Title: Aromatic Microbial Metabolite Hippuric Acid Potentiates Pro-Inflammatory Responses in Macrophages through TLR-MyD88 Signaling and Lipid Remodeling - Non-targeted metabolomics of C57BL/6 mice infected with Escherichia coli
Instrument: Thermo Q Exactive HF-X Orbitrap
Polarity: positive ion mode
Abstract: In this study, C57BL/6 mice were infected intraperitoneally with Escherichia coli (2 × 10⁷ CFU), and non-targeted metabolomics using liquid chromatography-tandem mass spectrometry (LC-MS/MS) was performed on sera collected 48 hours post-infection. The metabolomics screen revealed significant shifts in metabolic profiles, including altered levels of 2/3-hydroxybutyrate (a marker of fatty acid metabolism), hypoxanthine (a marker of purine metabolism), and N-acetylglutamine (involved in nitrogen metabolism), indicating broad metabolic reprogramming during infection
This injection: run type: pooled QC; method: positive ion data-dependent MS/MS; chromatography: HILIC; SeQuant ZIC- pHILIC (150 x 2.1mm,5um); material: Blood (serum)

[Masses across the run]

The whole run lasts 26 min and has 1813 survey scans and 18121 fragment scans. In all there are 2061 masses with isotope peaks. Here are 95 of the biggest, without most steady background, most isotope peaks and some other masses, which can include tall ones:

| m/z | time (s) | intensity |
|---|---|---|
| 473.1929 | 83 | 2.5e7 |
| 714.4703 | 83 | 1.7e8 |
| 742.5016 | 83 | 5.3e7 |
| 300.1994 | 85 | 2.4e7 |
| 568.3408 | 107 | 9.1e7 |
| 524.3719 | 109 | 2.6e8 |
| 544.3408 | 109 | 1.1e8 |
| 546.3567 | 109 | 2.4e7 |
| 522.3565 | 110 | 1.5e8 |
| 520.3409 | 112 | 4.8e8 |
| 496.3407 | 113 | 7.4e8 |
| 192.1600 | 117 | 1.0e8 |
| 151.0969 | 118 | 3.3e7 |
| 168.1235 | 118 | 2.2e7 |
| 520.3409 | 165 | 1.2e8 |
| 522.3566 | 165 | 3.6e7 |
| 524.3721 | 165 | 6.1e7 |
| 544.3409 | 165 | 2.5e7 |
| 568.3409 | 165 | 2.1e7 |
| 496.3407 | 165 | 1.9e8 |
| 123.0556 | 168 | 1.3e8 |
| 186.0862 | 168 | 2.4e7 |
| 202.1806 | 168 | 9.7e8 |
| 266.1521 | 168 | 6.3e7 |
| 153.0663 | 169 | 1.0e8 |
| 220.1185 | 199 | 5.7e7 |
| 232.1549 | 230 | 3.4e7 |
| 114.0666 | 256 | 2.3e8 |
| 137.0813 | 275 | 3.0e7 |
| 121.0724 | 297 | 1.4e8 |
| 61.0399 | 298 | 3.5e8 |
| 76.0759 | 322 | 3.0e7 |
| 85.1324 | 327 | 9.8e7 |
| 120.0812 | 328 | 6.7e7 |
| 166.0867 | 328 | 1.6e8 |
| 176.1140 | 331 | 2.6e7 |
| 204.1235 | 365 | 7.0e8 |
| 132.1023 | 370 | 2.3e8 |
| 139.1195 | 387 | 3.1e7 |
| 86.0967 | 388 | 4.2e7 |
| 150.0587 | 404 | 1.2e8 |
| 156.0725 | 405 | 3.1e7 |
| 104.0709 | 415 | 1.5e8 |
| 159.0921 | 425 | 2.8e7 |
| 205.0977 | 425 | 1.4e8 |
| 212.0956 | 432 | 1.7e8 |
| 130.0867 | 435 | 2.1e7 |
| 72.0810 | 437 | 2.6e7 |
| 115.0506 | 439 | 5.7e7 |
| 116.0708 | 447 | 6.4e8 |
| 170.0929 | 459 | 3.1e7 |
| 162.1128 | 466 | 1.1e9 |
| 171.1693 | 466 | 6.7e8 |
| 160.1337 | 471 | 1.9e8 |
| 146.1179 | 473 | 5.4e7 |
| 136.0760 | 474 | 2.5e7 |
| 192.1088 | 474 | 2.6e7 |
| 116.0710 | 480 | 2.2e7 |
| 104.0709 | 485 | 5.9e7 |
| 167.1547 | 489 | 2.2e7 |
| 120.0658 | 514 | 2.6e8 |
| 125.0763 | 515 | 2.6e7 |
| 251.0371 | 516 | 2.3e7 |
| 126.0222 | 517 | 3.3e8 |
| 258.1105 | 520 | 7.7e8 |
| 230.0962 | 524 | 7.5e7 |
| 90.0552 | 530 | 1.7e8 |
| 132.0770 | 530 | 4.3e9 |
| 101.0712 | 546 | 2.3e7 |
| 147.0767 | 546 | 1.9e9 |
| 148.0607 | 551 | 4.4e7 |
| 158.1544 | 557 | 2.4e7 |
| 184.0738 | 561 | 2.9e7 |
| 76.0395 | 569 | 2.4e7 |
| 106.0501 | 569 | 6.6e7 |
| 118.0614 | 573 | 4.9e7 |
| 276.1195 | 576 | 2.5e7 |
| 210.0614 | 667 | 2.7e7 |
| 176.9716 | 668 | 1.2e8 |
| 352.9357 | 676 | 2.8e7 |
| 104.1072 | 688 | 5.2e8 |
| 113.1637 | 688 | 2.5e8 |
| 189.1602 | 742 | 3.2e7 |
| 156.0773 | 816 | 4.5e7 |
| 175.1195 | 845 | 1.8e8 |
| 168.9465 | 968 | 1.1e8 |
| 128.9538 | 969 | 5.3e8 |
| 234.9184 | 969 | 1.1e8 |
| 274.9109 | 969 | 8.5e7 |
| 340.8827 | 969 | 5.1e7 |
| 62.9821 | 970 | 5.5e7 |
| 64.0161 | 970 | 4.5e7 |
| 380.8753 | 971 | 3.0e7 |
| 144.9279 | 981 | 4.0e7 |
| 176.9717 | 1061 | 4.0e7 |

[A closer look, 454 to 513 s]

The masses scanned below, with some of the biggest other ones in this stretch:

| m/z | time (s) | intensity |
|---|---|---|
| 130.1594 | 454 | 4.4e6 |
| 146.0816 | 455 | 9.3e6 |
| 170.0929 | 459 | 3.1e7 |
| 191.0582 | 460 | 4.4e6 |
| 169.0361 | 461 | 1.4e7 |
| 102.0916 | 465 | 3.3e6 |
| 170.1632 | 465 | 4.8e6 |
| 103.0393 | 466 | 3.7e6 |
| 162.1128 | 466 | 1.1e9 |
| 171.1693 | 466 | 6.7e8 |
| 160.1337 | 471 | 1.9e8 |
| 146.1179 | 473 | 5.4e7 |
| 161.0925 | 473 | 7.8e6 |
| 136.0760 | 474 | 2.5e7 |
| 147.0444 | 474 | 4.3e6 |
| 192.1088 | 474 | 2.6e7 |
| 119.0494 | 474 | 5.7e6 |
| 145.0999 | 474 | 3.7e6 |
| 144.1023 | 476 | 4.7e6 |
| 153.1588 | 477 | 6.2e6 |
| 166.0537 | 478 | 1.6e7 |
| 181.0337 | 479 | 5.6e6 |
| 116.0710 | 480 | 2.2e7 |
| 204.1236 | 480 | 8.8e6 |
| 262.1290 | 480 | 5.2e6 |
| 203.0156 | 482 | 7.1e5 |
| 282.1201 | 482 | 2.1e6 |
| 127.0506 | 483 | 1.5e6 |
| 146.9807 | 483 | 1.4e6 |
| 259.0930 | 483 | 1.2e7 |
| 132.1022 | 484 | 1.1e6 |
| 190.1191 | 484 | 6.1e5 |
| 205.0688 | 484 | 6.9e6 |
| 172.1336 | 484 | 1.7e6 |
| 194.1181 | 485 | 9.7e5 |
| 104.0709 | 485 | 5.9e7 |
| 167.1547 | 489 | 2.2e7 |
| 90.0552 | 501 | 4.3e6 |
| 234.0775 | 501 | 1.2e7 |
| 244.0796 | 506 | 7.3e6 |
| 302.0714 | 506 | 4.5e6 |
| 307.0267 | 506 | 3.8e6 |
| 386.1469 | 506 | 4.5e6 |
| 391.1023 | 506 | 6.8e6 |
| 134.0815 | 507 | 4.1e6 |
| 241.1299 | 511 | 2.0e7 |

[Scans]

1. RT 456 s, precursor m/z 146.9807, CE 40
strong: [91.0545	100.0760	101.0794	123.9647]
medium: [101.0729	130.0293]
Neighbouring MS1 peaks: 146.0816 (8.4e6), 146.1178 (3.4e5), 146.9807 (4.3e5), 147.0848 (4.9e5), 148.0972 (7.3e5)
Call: Not annotated. The spectrum may be mixed.

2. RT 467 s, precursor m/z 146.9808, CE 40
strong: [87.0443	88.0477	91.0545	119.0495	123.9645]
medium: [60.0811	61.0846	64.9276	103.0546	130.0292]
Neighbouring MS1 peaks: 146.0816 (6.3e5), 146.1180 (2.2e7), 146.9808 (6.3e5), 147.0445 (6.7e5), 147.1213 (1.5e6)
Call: Unknown. The spectrum may be mixed.

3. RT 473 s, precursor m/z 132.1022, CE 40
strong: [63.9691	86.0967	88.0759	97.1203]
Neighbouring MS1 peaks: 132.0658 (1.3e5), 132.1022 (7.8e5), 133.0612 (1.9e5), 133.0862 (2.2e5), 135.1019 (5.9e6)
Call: Ion C6H14NO2+, likely [M+H]+ of C6H13NO2; structure open. Confidence 0.78.
Fragment ions: 88.0759: C4H10NO+ (loss of C2H4O) | 86.0967: C5H12N+ (loss of CH2O2)
Possible structures for C6H13NO2 [M+H]+ (probability): Isoleucine, CCC(C)C(N)C(=O)O, p=26% | Leucine, CC(C)CC(N)C(=O)O, p=3% | not listed, p=71%

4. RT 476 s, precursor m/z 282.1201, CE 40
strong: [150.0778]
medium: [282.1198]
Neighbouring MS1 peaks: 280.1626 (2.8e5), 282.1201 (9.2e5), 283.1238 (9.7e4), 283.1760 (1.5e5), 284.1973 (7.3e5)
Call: The ion is C11H16N5O4+. This scan alone may not settle the call. Confidence 0.90.
Fragment ions: 282.1198: precursor | 150.0778: C6H8N5+ (loss of C5H8O4)

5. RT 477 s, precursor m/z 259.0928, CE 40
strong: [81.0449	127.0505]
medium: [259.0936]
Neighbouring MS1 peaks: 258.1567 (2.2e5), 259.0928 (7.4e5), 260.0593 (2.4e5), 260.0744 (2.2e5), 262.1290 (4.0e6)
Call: Ion C10H15N2O6+, likely [M+H]+ of C10H14N2O6; structure open. Confidence 0.98.
Fragment ions: 259.0936: precursor | 127.0505: C5H7N2O2+ (loss of C5H8O4) | 81.0449: C4H5N2+ (loss of C6H10O6)
Possible structures for C10H14N2O6 [M+H]+ (probability): Imidazoleacetic acid riboside, O=C(O)Cc1cn(C2OC(CO)C(O)C2O)cn1, p=41% | not listed, p=59%

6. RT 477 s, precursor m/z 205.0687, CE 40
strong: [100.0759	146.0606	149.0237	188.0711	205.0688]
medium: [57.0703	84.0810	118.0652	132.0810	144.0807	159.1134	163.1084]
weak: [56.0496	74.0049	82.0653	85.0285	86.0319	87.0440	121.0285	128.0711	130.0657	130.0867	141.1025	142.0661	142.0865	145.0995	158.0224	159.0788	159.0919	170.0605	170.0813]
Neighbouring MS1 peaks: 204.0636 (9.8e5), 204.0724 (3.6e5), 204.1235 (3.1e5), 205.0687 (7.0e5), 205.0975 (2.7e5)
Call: By mass alone: 159.0919 C10H11N2+, 144.0807 C10H10N+, 132.0810 C9H10N+, 100.0759 C5H10NO+, 84.0810 C5H10N+, 82.0653 C5H8N+.

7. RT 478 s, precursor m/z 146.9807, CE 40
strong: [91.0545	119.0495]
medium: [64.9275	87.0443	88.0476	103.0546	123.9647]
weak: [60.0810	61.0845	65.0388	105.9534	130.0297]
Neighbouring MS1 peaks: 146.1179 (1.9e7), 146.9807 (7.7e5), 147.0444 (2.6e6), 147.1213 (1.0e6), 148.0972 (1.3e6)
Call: Unknown. The spectrum may be mixed.

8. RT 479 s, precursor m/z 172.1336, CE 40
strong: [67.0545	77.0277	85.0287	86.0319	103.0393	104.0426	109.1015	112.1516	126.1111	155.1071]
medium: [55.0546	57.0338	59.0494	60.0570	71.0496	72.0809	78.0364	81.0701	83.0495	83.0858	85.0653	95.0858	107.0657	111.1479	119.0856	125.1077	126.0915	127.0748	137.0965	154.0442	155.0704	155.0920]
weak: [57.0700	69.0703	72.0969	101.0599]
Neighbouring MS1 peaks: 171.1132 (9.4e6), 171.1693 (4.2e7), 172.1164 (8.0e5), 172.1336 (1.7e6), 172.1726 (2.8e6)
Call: Best ion formula, uncertain: C9H18NO2+. The spectrum may be mixed.

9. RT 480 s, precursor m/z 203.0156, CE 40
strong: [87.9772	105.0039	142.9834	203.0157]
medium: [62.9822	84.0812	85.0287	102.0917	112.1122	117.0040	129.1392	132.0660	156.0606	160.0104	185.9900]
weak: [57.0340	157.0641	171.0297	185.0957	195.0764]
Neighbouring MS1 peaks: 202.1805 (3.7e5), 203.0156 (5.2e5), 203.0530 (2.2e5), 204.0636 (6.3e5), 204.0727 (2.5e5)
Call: No annotation.

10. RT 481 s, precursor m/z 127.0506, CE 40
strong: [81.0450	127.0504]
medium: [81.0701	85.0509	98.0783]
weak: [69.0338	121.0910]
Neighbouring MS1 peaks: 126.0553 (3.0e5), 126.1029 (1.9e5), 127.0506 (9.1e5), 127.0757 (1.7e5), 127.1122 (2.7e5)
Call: Comes out with scan 5, which has this ion among its fragments, so it may be a piece formed before the scan. Without that clue: Ion C5H7N2O2+, likely [M+H]+ of C5H6N2O2; structure open. Confidence 0.90.
Fragment ions: 127.0504: precursor | 81.0450: C4H5N2+ (loss of CH2O2) | 69.0338: C4H5O+ (loss of CH2N2O)
Possible structures for C5H6N2O2 [M+H]+ (probability): 1-Imidazoleacetic acid, O=C(O)Cn1ccnc1, p=16% | 4-imidazoleacetic acid, O=C(O)Cc1cnc[nH]1, p=12% | not listed, p=72%

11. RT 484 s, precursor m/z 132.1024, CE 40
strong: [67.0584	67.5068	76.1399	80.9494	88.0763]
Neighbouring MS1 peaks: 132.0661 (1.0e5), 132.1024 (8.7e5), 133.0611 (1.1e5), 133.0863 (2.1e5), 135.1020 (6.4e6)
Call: The ion is C6H14NO2+. Much of the strong signal is not assigned to this ion.

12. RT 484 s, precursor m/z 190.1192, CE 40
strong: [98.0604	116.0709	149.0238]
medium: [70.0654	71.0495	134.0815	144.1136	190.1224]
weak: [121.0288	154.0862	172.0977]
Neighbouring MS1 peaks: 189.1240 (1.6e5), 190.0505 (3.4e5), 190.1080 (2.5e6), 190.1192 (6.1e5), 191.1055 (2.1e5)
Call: Ion C7H16N3O3+, likely [M+H]+ of C7H15N3O3; structure open. Confidence 0.86. The spectrum may be mixed.
Fragment ions: 144.1136: C6H14N3O+ (loss of CH2O2) | 134.0815: C5H12NO3+ (loss of C2H4N2) | 116.0709: C5H10NO2+ (loss of C2H6N2O) | 98.0604: C5H8NO+ (loss of C2H8N2O2) | 71.0495: C4H7O+ (loss of C3H9N3O2) | 70.0654: C4H8N+ (loss of C3H8N2O3)

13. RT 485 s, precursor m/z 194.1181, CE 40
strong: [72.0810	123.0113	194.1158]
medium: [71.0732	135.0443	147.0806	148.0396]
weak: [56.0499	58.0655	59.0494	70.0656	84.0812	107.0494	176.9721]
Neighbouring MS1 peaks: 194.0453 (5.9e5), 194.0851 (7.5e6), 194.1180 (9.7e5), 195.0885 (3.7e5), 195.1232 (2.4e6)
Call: By mass alone: 72.0810 C4H10N+. The spectrum may be mixed.

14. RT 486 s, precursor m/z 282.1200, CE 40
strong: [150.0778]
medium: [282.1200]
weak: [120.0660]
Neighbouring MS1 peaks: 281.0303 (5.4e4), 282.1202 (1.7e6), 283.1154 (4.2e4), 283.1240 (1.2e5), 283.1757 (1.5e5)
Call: Best ion formula, uncertain: C11H16N5O4+. Confidence 0.76.
Fragment ions: 282.1200: precursor | 150.0778: C6H8N5+ (loss of C5H8O4)

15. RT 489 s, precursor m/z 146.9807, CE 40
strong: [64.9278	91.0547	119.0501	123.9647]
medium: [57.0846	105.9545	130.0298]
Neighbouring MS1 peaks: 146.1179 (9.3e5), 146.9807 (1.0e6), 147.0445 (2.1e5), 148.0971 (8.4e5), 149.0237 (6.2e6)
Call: Likely inorganic or metal-containing ion. This scan alone may not settle the call. Confidence 0.78.

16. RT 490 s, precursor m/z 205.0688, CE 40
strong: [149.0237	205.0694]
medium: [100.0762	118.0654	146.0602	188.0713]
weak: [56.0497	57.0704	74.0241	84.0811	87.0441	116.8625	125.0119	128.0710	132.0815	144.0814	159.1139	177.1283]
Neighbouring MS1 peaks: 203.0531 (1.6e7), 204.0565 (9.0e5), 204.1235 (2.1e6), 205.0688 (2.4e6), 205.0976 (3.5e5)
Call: Best ion formula, uncertain: C6H14NaO6+.

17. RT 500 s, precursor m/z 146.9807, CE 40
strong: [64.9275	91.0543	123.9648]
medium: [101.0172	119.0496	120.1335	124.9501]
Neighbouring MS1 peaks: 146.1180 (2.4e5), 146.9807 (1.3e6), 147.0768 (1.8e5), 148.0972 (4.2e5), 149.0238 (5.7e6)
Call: Likely inorganic or metal-containing ion. Confidence 0.80.

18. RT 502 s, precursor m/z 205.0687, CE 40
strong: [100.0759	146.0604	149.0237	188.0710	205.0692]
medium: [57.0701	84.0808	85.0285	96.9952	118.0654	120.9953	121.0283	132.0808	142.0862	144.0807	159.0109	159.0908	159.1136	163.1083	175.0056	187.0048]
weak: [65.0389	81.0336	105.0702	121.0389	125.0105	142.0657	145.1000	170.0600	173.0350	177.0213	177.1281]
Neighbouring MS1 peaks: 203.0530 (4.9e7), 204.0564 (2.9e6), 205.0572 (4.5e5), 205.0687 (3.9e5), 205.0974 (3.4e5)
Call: By mass alone: 144.0807 C10H10N+, 132.0808 C9H10N+, 100.0759 C5H10NO+, 84.0808 C5H10N+. The spectrum may be mixed.

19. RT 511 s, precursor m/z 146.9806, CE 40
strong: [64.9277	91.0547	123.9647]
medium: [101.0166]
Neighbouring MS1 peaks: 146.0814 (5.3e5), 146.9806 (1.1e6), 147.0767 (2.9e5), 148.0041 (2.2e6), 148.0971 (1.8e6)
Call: Likely inorganic or metal-containing ion. Confidence 0.65.

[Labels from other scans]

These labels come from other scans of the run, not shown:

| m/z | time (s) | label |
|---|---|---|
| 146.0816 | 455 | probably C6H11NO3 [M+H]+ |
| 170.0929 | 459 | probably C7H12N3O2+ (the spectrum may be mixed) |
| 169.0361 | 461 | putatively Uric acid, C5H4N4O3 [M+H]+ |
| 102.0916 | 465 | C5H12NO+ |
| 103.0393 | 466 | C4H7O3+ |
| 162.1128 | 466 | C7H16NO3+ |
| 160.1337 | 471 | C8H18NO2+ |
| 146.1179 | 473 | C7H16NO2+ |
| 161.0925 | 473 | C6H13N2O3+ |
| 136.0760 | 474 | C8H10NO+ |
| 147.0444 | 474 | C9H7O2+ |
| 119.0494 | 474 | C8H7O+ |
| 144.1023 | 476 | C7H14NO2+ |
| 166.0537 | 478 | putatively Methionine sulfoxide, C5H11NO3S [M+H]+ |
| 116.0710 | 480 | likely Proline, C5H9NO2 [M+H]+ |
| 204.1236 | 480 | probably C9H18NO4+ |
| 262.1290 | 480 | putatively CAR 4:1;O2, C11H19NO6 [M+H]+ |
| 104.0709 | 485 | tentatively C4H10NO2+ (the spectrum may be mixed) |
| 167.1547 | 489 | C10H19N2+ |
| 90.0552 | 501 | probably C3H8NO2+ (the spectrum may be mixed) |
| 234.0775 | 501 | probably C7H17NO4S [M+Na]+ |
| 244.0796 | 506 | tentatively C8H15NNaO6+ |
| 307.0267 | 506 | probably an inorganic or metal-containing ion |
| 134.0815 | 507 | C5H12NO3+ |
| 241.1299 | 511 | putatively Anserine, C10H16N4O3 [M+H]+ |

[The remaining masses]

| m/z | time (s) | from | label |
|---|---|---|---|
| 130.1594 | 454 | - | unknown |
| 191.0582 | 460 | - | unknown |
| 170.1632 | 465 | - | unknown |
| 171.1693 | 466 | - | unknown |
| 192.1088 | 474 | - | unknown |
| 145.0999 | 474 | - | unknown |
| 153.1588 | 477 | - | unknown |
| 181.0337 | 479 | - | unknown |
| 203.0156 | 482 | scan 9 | unknown |
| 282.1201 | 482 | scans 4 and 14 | probably C11H16N5O4+ |
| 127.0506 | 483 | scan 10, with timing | C5H7N2O2+, probably an in-source fragment of the molecule that gives 259.0930 (C10H14N2O6) |
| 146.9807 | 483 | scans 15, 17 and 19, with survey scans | probably an isotope peak of 144.9825 |
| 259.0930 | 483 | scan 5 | probably C10H14N2O6 [M+H]+ |
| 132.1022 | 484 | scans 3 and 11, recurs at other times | probably C6H13NO2 [M+H]+ (perhaps background, or a peak's tail) |
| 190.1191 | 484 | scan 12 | probably C7H15N3O3 [M+H]+ (the spectrum may be mixed) |
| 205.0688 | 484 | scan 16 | tentatively C6H14NaO6+ |
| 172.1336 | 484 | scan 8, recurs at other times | tentatively C9H18NO2+ (the spectrum may be mixed) (perhaps background, or a peak's tail) |
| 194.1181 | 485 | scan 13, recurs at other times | unknown (perhaps background, or a peak's tail) |
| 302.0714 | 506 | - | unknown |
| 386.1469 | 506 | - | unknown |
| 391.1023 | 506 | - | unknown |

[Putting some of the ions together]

- At 483 s, 2 masses probably come from one molecule, C10H14N2O6: 259.0930 [M+H]+ and 127.0506 fragment.